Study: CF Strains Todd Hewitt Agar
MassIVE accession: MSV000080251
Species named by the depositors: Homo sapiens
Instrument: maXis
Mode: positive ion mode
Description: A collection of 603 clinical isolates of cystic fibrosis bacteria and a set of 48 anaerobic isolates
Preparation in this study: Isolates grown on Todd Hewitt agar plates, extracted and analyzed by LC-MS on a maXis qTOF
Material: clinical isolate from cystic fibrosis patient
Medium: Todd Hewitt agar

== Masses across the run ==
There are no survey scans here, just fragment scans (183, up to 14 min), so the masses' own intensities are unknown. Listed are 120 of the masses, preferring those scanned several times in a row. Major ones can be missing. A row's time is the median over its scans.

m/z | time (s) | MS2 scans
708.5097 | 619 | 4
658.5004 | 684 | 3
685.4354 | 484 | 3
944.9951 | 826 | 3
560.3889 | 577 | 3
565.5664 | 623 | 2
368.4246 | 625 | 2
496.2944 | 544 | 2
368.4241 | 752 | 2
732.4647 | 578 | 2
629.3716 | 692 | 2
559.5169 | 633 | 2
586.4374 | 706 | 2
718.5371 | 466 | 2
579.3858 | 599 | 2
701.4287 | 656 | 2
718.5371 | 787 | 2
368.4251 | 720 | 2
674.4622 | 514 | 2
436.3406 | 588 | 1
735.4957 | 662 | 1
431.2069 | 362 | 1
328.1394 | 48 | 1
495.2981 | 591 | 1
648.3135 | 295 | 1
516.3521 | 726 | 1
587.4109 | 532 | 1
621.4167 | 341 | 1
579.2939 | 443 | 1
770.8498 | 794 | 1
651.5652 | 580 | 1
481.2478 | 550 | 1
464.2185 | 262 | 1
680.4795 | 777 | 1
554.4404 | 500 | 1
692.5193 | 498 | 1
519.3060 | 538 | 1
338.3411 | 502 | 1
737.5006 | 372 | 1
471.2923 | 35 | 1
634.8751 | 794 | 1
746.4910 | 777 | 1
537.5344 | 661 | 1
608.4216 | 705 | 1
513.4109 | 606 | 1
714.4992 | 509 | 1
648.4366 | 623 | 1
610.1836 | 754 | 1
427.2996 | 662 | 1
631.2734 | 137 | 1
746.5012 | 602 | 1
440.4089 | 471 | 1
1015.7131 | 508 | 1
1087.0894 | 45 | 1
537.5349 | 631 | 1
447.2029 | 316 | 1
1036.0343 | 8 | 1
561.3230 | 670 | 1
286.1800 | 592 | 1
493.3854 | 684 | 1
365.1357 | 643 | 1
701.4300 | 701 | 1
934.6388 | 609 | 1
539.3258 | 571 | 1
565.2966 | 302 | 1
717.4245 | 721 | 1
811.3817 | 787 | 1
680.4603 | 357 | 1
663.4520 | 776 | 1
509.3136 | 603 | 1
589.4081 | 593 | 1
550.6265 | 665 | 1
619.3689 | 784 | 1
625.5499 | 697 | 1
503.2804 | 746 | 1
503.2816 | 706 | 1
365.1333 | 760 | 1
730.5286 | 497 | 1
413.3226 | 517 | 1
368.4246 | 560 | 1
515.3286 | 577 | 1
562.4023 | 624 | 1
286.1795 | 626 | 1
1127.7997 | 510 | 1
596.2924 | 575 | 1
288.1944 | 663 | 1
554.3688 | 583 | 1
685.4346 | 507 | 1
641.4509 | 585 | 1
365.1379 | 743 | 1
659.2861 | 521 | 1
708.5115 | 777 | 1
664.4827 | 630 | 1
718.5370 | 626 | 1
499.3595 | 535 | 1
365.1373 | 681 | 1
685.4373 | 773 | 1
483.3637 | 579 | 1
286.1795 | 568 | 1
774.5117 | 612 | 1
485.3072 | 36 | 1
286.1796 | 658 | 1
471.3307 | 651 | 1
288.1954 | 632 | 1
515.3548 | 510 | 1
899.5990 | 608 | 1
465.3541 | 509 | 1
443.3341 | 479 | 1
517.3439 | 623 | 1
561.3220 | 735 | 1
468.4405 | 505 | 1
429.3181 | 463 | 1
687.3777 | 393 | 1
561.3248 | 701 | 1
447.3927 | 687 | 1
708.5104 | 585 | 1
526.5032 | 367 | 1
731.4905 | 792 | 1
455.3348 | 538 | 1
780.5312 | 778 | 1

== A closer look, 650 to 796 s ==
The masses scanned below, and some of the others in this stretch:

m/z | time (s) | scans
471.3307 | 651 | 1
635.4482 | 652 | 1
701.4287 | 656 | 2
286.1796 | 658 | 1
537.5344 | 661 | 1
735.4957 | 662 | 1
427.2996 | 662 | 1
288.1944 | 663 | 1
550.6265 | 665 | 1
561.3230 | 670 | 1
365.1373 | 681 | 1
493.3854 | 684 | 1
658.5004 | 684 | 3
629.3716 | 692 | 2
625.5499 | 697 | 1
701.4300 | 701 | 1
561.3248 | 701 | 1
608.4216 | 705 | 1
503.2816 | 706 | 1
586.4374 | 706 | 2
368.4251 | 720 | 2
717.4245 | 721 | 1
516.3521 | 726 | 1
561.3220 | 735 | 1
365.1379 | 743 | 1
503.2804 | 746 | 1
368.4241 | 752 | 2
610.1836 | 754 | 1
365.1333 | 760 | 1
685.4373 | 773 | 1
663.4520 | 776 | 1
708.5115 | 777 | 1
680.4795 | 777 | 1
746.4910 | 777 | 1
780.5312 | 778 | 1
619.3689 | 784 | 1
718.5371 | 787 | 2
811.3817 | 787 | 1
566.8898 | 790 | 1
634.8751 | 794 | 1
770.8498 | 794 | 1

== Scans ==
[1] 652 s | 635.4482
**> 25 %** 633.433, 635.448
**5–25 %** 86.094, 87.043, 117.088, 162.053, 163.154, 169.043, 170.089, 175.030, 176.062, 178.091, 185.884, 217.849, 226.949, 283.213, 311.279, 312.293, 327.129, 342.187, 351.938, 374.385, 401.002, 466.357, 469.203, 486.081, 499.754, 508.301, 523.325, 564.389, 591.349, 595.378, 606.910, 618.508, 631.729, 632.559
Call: Fragments with one fitting formula: 163.154 C6H19N4O+, 87.043 C4H7O2+. Formula: undetermined. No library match.

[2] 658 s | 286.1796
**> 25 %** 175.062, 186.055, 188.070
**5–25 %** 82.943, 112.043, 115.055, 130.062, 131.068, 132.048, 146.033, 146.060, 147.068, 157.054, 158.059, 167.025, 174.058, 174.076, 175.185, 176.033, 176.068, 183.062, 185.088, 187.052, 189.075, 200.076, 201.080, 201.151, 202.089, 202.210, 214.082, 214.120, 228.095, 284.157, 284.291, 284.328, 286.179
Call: C18H24NO2+; most likely C18H23NO2 as [M+H]+. No structure assigned.
Structure candidates for C18H23NO2 [M+H]+, most likely first:
- 13% 1-hydroxy-2-(non-1-en-1-yl)quinolin-4-one, CCCCCCCC=Cc1cc(=O)c2ccccc2n1O
- 5% 3-(3-cyclohexylpropyl)-4-hydroxy-1H-quinolin-2-one, O=c1[nH]c2ccccc2c(O)c1CCCC1CCCCC1
- 3% 1-hydroxy-2-[(E)-non-2-enyl]quinolin-4-one, CCCCCCC=CCc1cc(=O)c2ccccc2n1O
- 79% other
Fragment ions:
- m/z 286.179 precursor
- m/z 214.120 C14H16NO+
- m/z 188.070 C11H10NO2+
- m/z 186.055 C11H8NO2+
- m/z 158.059 C10H8NO+
- m/z 146.060 C9H8NO+
- m/z 115.055 C9H7+

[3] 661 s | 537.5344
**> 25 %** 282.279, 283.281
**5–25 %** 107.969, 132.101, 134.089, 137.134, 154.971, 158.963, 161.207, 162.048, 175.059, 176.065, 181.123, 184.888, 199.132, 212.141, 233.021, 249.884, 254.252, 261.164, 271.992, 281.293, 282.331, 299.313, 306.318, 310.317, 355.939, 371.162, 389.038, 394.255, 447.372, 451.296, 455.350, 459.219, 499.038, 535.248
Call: Ion formula probably C34H69N2O2+. A better scan would help confirm this. Some main peaks are unassigned, so the spectrum may be mixed.

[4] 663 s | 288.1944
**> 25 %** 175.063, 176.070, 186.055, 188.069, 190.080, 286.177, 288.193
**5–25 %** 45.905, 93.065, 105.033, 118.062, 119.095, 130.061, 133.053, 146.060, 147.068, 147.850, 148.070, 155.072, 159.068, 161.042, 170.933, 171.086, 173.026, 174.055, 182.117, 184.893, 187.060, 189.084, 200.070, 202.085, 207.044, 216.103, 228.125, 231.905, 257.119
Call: Ion formula probably C18H26NO2+.

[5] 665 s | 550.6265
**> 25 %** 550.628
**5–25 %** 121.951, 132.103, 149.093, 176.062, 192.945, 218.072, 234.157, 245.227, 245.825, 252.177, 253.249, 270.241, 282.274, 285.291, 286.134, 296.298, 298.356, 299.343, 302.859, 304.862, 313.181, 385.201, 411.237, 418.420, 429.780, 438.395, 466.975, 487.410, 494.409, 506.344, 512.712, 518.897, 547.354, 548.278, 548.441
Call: Ion formula probably C38H80N+. A better scan would help confirm this. Some main peaks are unassigned, so the spectrum may be mixed.

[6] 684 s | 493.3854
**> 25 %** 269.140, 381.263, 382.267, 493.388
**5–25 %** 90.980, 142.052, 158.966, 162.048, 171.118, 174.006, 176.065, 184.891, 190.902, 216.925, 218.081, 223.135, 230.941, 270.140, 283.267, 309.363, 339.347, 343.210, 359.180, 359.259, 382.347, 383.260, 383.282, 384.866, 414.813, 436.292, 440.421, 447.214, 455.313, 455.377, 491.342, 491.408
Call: Ion formula probably C28H54NaO5+. A better scan would help confirm this.

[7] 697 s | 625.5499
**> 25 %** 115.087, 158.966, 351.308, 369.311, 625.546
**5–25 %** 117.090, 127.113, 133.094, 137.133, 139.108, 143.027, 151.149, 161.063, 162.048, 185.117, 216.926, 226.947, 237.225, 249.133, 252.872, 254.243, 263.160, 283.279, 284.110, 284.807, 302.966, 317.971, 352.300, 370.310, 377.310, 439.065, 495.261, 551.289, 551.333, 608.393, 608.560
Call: Ion formula probably C37H73N2O5+.

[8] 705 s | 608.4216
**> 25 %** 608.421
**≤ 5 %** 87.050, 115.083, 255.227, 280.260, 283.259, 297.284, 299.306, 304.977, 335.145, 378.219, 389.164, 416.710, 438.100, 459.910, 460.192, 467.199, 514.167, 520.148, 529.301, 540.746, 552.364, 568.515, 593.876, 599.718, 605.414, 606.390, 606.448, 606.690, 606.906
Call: Ion formula probably C36H60NNaO3P+. This ion alone may not settle the call.

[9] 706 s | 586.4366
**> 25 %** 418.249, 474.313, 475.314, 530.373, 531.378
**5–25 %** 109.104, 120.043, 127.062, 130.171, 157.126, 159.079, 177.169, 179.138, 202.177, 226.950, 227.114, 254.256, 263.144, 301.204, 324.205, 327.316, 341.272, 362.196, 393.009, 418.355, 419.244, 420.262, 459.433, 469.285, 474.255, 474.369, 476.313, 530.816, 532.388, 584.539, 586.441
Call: Ion formula probably C38H56N3O2+.
Fragment ions:
- m/z 586.441 precursor
- m/z 532.388 C34H50N3O2+
- m/z 530.373 C34H48N3O2+
- m/z 474.369 C33H48NO+
- m/z 474.313 C30H40N3O2+
- m/z 420.262 C26H34N3O2+
- m/z 418.249 C26H32N3O2+
- m/z 324.205 C20H26N3O+
- m/z 263.144 C19H19O+

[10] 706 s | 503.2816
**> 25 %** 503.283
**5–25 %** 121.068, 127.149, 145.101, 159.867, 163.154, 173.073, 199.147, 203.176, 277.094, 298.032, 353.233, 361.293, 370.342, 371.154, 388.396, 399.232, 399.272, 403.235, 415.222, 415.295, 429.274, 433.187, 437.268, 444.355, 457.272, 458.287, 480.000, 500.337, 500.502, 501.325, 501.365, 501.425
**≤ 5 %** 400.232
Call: Precursor loses CH2O2 to 457.272. Fragments with one fitting formula: 163.154 C6H19N4O+, 145.101 C11H13+. Formula: undetermined. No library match.

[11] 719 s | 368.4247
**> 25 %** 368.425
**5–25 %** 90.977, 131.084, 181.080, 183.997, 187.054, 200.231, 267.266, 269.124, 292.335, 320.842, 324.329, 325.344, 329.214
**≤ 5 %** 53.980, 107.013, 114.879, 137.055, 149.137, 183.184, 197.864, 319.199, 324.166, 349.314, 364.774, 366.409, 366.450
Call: Ion formula probably C25H54N+. A better scan would help confirm this.

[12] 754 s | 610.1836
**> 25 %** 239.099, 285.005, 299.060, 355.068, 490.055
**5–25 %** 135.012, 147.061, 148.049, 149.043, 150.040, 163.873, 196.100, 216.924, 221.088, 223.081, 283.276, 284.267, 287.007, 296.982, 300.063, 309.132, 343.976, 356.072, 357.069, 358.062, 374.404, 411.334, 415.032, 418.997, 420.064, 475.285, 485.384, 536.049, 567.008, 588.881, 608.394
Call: Likely siloxane background ion. A better scan would help confirm this.

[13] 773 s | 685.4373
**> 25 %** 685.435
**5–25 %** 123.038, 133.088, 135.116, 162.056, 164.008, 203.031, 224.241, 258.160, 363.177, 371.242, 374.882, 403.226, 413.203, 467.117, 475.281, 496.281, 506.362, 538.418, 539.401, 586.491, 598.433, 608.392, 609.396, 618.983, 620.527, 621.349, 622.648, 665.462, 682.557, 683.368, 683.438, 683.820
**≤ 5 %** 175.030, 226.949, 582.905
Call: The ion is C42H63NaO4P+. This ion alone may not settle the call.

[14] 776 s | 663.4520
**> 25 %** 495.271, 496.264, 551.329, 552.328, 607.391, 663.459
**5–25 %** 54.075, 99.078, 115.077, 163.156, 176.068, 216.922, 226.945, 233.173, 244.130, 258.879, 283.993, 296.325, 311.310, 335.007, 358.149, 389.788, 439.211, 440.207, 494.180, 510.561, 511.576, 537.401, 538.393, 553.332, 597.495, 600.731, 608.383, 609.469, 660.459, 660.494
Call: The ion is C42H64O4P+.

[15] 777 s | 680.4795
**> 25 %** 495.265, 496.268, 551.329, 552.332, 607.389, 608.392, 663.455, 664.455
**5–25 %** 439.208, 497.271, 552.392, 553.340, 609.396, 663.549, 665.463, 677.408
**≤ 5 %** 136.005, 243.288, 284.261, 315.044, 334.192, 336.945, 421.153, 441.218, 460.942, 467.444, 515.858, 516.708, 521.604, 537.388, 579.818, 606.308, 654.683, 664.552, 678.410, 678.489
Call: Likely Tris(2,4-di-tert-butylphenyl)phosphate, CC(C)(C)c1ccc(OP(=O)(Oc2ccc(C(C)(C)C)cc2C(C)(C)C)Oc2ccc(C(C)(C)C)cc2C(C)(C)C)c(C(C)(C)C)c1 or a close isomer (C42H63O4P, [M+NH4]+). Class: Organic phosphoric acids and derivatives.
Structure candidates for C42H63O4P [M+NH4]+, most likely first:
- 36% Tris(2,4-di-tert-butylphenyl)phosphate, CC(C)(C)c1ccc(OP(=O)(Oc2ccc(C(C)(C)C)cc2C(C)(C)C)Oc2ccc(C(C)(C)C)cc2C(C)(C)C)c(C(C)(C)C)c1
- 64% other
Fragment ions:
- m/z 663.455 C42H64O4P+
- m/z 607.389 C38H56O4P+
- m/z 553.340 C34H50O4P+
- m/z 551.329 C34H48O4P+
- m/z 495.265 C30H40O4P+

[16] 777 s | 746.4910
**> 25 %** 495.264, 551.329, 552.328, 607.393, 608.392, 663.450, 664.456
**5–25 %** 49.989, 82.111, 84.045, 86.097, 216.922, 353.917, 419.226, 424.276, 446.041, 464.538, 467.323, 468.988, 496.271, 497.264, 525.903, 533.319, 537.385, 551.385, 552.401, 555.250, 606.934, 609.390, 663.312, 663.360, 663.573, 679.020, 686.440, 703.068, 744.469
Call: Fragments with one fitting formula: 86.097 C5H12N+, 84.045 C4H6NO+. Often a marker: 86.097 (leucine or isoleucine immonium); isomers are possible. Formula: undetermined. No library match.

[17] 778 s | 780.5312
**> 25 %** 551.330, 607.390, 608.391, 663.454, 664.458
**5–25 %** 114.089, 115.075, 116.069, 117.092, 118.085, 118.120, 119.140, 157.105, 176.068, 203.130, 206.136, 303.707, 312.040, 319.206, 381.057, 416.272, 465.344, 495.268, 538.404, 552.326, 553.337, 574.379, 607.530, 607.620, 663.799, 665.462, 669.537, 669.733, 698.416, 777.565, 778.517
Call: Fragments with one fitting formula: 118.085 C5H12NO2+, 116.069 C5H10NO2+. Formula: undetermined. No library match.

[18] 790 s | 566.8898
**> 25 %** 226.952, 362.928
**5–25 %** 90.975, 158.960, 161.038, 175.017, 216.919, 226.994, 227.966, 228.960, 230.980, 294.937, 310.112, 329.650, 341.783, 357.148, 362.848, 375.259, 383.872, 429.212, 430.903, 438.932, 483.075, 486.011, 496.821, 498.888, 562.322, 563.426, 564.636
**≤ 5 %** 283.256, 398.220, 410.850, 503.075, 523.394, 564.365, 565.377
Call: Likely salt cluster ion. A better scan would help confirm this.

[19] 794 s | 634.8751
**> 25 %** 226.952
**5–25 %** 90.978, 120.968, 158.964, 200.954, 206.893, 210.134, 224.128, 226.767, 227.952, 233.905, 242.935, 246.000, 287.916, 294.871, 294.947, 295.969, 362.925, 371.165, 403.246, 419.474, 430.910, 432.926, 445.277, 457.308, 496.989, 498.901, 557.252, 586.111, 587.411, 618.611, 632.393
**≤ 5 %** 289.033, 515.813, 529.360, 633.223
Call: Likely salt cluster ion. A better scan would help confirm this.

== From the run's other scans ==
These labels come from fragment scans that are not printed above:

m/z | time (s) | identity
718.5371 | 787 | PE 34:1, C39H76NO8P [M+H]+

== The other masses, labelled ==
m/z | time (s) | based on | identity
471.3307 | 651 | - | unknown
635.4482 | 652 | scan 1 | unknown
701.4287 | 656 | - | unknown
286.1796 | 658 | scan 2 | probably C18H23NO2 [M+H]+
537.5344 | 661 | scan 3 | tentatively C34H69N2O2+ (the spectrum may be mixed)
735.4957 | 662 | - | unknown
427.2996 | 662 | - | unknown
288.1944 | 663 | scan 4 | tentatively C18H26NO2+
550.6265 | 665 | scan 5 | tentatively C38H80N+ (the spectrum may be mixed)
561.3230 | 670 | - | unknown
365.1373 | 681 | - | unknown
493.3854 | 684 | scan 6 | tentatively C28H54NaO5+
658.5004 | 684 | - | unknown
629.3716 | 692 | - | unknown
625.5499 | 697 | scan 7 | tentatively C37H73N2O5+
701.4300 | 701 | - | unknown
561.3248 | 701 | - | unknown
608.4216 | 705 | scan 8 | tentatively C36H60NNaO3P+
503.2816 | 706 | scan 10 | unknown
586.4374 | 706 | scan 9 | tentatively C38H56N3O2+
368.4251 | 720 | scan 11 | tentatively C25H54N+
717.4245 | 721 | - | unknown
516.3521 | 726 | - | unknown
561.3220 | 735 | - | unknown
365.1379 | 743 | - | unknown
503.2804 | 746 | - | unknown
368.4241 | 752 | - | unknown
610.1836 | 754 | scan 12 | probably a siloxane background ion
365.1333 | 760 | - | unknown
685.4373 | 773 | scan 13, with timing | probably [M+Na]+ of the molecule that gives 680.4795 (likely Tris(2,4-di-tert-butylphenyl)phosphate or an isomer), usually a lab contaminant
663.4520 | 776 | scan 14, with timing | probably [M+H]+ of the molecule that gives 680.4795 (likely Tris(2,4-di-tert-butylphenyl)phosphate or an isomer), usually a lab contaminant
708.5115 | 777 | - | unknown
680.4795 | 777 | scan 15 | likely Tris(2,4-di-tert-butylphenyl)phosphate or an isomer, C42H63O4P [M+NH4]+, usually a lab contaminant
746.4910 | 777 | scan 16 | unknown
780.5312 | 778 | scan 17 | unknown
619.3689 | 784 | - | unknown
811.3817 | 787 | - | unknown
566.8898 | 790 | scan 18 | probably a salt cluster ion
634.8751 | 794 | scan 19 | probably a salt cluster ion
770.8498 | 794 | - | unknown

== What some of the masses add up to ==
- At 777 s, 3 masses probably come from one molecule, likely Tris(2,4-di-tert-butylphenyl)phosphate or an isomer (C42H63O4P), usually a lab contaminant: 680.4795 [M+NH4]+, 663.4520 [M+H]+ and 685.4373 [M+Na]+.